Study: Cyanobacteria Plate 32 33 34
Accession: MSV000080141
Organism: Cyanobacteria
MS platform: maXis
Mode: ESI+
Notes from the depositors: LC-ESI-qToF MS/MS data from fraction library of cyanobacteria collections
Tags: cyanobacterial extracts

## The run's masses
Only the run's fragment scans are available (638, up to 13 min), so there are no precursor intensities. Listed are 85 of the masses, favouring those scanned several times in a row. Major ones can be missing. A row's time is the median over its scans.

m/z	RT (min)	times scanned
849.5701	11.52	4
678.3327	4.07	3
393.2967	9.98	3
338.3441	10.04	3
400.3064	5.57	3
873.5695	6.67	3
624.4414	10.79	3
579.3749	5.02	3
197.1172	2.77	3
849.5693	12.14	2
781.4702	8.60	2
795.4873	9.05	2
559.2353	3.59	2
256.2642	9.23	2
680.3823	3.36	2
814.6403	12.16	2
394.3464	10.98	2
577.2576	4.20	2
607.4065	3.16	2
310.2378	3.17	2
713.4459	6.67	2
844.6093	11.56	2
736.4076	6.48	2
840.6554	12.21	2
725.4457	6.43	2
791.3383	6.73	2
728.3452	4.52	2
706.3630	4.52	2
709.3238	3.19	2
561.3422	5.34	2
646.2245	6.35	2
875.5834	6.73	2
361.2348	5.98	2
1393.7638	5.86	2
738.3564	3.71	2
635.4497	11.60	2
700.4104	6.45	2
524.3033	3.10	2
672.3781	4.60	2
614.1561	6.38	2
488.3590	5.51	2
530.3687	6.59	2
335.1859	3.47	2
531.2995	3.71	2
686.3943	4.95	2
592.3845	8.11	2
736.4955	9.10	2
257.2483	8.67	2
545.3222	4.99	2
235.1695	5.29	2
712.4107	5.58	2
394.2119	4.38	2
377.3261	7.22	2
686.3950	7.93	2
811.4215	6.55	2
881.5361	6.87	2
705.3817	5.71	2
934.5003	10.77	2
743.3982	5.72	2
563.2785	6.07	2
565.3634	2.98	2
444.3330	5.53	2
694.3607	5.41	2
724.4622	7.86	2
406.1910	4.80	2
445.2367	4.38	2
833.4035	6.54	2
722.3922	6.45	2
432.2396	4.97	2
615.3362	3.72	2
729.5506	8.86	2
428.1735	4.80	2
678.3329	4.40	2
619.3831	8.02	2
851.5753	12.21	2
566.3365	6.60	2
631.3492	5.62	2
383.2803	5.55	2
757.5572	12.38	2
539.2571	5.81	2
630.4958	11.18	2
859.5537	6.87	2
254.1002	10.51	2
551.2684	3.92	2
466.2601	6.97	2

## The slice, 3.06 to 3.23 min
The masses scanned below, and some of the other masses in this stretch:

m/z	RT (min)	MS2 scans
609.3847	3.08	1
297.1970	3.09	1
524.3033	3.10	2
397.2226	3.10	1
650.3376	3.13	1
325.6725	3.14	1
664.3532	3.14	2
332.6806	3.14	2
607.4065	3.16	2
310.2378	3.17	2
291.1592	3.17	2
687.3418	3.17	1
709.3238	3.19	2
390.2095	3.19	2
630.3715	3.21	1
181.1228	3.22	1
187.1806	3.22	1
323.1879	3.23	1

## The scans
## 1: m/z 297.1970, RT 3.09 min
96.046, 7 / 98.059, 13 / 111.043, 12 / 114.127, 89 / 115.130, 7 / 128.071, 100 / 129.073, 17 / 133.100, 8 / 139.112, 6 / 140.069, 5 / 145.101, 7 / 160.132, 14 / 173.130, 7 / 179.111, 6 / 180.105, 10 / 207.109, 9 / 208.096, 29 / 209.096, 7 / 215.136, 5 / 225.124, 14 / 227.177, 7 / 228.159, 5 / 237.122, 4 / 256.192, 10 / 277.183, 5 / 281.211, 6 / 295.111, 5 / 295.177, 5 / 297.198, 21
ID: Fragments with one fitting formula: 145.101 C11H13+, 139.112 C9H15O+, 114.127 C7H16N+. No formula scored well. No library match.

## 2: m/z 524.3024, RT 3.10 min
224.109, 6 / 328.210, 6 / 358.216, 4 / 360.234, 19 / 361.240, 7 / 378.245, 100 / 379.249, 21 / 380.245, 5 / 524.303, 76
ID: Tentative composition C28H46NO6S+.
Peak assignments:
  m/z 224.109 C12H18NOS+
  m/z 378.245 C22H36NO2S+
  m/z 524.303 C28H46NO6S+ precursor

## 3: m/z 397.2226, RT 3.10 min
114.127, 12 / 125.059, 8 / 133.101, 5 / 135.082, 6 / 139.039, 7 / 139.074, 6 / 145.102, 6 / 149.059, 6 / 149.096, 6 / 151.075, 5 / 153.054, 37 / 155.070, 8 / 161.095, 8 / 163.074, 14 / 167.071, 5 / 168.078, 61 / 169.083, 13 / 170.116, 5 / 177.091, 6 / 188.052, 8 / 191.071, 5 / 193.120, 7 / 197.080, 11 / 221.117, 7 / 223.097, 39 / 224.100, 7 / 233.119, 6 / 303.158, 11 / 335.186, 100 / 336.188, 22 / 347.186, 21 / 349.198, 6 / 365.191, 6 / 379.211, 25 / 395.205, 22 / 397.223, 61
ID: Tentative composition C21H33O7+.
Peak assignments:
  m/z 125.059 C7H9O2+
  m/z 133.101 C10H13+
  m/z 139.039 C7H7O3+
  m/z 145.102 C11H13+
  m/z 149.059 C9H9O2+
  m/z 149.096 C10H13O+
  m/z 151.075 C9H11O2+
  m/z 153.054 C8H9O3+
  m/z 155.070 C8H11O3+
  m/z 161.095 C11H13O+
  m/z 167.071 C9H11O3+
  m/z 168.078 C9H12O3+•
  m/z 177.091 C11H13O2+
  m/z 191.071 C11H11O3+
  m/z 197.080 C10H13O4+
  m/z 221.117 C13H17O3+
  m/z 223.097 C12H15O4+
  m/z 303.158 C18H23O4+
  m/z 335.186 C19H27O5+ (loss of C2H6O2)
  m/z 347.186 C20H27O5+
  m/z 379.211 C21H31O6+ (loss of H2O)
  m/z 397.223 C21H33O7+ precursor

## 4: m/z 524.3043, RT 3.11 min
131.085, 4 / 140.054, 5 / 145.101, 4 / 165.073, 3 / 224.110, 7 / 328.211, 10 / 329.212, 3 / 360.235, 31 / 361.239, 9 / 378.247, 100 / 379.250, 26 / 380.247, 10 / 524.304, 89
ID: Tentative composition C28H46NO6S+.
Peak assignments:
  m/z 131.085 C10H11+
  m/z 140.054 C3H10NO5+
  m/z 145.101 C11H13+
  m/z 224.110 C12H18NOS+
  m/z 378.247 C22H36NO2S+
  m/z 380.247 C18H38NO5S+
  m/z 524.304 C28H46NO6S+ precursor

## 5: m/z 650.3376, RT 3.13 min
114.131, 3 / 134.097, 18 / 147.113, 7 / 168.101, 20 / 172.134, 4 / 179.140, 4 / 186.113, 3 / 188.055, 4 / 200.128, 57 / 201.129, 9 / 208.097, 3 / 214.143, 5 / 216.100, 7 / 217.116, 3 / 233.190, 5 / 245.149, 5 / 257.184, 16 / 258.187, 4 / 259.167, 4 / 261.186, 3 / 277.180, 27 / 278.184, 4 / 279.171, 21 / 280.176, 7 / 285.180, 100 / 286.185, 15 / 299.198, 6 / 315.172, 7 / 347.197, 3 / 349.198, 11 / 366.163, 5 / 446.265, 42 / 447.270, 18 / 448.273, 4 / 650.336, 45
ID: Fragments with one fitting formula: 147.113 C6H15N2O2+, 134.097 C9H12N+. No formula scored well. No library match.

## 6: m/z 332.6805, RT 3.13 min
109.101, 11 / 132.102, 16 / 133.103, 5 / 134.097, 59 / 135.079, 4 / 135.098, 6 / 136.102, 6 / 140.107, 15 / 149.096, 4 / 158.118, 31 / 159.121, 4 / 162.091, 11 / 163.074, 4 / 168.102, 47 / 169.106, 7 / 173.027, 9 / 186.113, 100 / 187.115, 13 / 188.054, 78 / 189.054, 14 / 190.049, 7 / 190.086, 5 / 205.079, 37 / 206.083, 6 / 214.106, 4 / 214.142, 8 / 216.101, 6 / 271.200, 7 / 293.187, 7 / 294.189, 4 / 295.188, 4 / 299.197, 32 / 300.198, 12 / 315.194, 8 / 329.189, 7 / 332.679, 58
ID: Fragments with one fitting formula: 132.102 C6H14NO2+, 109.101 C8H13+. No formula scored well. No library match.

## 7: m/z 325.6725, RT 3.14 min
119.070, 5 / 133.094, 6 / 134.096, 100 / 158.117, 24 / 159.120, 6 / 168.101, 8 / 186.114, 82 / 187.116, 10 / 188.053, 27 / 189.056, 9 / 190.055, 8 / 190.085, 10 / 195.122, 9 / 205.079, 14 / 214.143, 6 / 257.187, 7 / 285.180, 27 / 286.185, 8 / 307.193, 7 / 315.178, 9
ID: Fragments with one fitting formula: 119.070 C5H11O3+. No formula scored well. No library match.

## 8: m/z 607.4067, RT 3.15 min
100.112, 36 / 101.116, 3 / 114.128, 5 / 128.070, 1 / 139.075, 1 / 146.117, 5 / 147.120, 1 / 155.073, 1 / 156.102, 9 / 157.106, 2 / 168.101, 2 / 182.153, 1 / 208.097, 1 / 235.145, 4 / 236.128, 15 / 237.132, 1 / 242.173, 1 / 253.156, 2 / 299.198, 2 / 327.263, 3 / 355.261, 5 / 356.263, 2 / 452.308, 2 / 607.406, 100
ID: C32H55N4O7+; most likely C32H54N4O7 as [M+H]+. No structure assigned. Class: Peptidomimetics.
Peak assignments:
  m/z 100.112 C6H14N+
  m/z 114.128 C7H16N+
  m/z 146.117 C7H16NO2+
  m/z 156.102 C8H14NO2+
  m/z 235.145 C13H19N2O2+
  m/z 236.128 C13H18NO3+
  m/z 253.156 C13H21N2O3+
  m/z 299.198 C15H27N2O4+
  m/z 327.263 C18H35N2O3+
  m/z 607.406 C32H55N4O7+ precursor

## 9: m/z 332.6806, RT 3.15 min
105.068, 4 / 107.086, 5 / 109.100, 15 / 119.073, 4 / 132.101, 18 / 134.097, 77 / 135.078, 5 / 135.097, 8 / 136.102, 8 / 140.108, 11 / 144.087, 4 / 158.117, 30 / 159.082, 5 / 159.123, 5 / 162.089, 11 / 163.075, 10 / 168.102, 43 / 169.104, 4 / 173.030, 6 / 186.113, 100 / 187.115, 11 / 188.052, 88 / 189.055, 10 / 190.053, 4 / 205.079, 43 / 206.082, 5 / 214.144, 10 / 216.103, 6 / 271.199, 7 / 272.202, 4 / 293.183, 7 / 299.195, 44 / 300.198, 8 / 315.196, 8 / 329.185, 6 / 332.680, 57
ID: No formula scored well. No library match.

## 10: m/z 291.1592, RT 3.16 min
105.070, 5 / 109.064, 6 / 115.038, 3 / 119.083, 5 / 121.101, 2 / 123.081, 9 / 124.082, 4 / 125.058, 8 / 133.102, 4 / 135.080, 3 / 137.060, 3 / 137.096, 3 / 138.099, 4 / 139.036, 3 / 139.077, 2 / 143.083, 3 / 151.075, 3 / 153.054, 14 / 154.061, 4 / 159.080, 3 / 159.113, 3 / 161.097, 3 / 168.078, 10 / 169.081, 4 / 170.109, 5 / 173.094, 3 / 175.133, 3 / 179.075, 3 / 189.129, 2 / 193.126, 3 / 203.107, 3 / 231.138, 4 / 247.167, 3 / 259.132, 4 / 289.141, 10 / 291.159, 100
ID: C17H23O4+; most likely C17H22O4 as [M+H]+. No structure assigned.
Peak assignments:
  m/z 105.070 C8H9+
  m/z 109.064 C7H9O+
  m/z 121.101 C9H13+
  m/z 123.081 C8H11O+
  m/z 133.102 C10H13+
  m/z 135.080 C9H11O+
  m/z 137.060 C8H9O2+
  m/z 137.096 C9H13O+
  m/z 151.075 C9H11O2+
  m/z 153.054 C8H9O3+
  m/z 154.061 C8H10O3+•
  m/z 159.080 C11H11O+
  m/z 161.097 C11H13O+
  m/z 168.078 C9H12O3+•
  m/z 170.109 C13H14+•
  m/z 175.133 C9H19O3+
  m/z 203.107 C13H15O2+ (loss of C4H8O2)
  m/z 231.138 C15H19O2+ (loss of C2H4O2)
  m/z 259.132 C16H19O3+ (loss of CH4O)
  m/z 291.159 C17H23O4+ precursor
Candidates for C17H22O4 [M+H]+, with the chance of each:
  COc1oc(C2CC3(CO2)C2CCCC23)c(C)c(=O)c1C (in silico) 7%
  COc1oc(CCC(C)=CC=CC(C)=O)c(C)c(=O)c1C (in silico) 3%
  not listed 90%

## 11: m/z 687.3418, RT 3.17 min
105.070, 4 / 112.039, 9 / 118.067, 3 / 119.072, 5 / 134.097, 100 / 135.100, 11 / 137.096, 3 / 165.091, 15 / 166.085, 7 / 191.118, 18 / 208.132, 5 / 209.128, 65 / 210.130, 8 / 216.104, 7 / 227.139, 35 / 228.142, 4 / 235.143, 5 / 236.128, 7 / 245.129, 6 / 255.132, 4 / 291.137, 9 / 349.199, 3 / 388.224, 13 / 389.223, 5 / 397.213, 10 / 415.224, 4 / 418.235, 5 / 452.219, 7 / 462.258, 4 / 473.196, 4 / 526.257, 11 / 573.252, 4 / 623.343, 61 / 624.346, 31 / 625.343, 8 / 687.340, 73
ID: Tentative composition C35H51N4O8S+.
Peak assignments:
  m/z 112.039 C5H6NO2+
  m/z 134.097 C9H12N+
  m/z 165.091 C10H13O2+
  m/z 166.085 C9H12NO2+
  m/z 191.118 C11H15N2O+
  m/z 208.132 C12H18NO2+
  m/z 209.128 C11H17N2O2+
  m/z 227.139 C11H19N2O3+
  m/z 235.143 C13H19N2O2+
  m/z 236.128 C13H18NO3+
  m/z 245.129 C14H17N2O2+
  m/z 625.343 C34H49N4O5S+ (loss of CH2O3)
  m/z 687.340 C35H51N4O8S+ precursor

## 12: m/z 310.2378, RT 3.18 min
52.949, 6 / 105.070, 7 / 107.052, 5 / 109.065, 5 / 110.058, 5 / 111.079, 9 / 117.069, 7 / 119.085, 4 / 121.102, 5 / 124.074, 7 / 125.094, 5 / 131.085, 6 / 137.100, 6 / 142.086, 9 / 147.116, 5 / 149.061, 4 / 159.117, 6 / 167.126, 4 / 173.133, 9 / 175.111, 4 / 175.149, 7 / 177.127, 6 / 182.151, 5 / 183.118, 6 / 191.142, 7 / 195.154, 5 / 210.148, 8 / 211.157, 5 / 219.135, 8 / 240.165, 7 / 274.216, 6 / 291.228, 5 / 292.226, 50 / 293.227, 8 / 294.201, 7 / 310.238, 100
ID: The ion is C18H32NO3+.
Peak assignments:
  m/z 105.070 C8H9+
  m/z 109.065 C7H9O+
  m/z 111.079 C7H11O+
  m/z 117.069 C9H9+
  m/z 119.085 C9H11+
  m/z 121.102 C9H13+
  m/z 131.085 C10H11+
  m/z 142.086 C7H12NO2+
  m/z 147.116 C11H15+
  m/z 159.117 C12H15+
  m/z 175.149 C13H19+
  m/z 177.127 C12H17O+
  m/z 191.142 C13H19O+
  m/z 210.148 C12H20NO2+
  m/z 274.216 C18H28NO+ (loss of 2 H2O)
  m/z 292.226 C18H30NO2+ (loss of H2O)
  m/z 310.238 C18H32NO3+ precursor

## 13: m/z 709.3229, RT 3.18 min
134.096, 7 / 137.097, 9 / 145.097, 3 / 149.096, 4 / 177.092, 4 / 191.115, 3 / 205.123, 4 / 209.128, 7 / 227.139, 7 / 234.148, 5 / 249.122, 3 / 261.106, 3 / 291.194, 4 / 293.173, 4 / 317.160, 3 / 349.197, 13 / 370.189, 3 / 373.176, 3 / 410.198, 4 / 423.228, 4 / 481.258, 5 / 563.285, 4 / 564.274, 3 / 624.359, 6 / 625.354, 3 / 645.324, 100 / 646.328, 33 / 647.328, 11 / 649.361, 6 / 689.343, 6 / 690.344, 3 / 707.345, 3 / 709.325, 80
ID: Tentative composition C35H50N4NaO8S+. Another ion of the same compound would help confirm this.
Peak assignments:
  m/z 134.096 C9H12N+
  m/z 137.097 C9H13O+
  m/z 149.096 C10H13O+
  m/z 205.123 C13H17O2+
  m/z 209.128 C11H17N2O2+
  m/z 234.148 C14H20NO2+
  m/z 649.361 C34H50N4NaO7+ (loss of COS)
  m/z 709.325 C35H50N4NaO8S+ precursor

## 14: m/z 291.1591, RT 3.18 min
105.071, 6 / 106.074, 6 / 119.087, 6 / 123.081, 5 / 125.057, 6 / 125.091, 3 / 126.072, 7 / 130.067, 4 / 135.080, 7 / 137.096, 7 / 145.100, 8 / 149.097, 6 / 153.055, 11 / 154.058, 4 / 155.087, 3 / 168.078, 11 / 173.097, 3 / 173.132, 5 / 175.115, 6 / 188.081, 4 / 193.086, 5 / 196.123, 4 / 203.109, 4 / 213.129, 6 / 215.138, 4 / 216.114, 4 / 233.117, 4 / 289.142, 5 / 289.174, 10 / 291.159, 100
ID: The ion is C17H23O4+.

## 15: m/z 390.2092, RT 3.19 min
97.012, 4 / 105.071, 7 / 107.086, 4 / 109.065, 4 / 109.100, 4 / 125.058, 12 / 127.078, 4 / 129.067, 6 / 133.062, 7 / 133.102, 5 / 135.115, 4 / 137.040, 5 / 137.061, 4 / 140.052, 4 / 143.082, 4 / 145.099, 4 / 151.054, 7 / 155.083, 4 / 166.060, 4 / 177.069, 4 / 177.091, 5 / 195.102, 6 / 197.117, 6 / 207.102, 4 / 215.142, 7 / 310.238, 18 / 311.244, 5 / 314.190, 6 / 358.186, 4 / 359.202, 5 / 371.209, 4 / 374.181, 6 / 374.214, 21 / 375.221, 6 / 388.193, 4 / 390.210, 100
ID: Fragments with one fitting formula: 133.102 C10H13+, 107.086 C8H11+. No formula scored well. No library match.

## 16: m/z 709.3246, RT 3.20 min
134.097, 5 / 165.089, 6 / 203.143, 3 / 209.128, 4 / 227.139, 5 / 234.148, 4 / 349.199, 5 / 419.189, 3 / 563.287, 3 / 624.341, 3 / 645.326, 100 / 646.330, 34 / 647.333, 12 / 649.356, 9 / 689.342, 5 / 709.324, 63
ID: Tentative composition C35H50N4NaO8S+. Another ion of the same compound would help confirm this.
Peak assignments:
  m/z 134.097 C9H12N+
  m/z 165.089 C8H14NaO2+
  m/z 234.148 C14H20NO2+
  m/z 649.356 C34H50N4NaO7+ (loss of COS)
  m/z 709.324 C35H50N4NaO8S+ precursor

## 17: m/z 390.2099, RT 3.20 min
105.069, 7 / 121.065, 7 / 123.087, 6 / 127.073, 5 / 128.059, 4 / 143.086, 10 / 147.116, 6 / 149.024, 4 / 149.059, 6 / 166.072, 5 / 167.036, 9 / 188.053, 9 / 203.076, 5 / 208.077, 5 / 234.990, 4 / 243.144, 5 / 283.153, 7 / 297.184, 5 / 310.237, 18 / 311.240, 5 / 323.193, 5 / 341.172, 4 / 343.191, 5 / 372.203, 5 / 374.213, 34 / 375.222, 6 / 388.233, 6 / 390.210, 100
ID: Fragments with one fitting formula: 143.086 C11H11+, 105.069 C8H9+. No formula scored well. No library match.

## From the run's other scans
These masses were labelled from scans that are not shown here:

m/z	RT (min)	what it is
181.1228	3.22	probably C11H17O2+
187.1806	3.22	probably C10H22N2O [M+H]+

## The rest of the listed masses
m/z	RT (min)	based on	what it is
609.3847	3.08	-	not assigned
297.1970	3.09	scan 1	not assigned
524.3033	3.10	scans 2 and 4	tentatively C28H46NO6S+
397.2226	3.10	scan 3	tentatively C21H33O7+
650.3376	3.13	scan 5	not assigned
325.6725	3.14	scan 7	not assigned
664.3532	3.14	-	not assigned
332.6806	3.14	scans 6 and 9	not assigned
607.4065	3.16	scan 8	probably C32H54N4O7 [M+H]+
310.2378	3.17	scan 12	C18H32NO3+
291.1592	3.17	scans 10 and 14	probably C17H22O4 [M+H]+
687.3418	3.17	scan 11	tentatively C35H51N4O8S+
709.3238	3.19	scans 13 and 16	tentatively C35H50N4NaO8S+
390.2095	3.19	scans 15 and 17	not assigned
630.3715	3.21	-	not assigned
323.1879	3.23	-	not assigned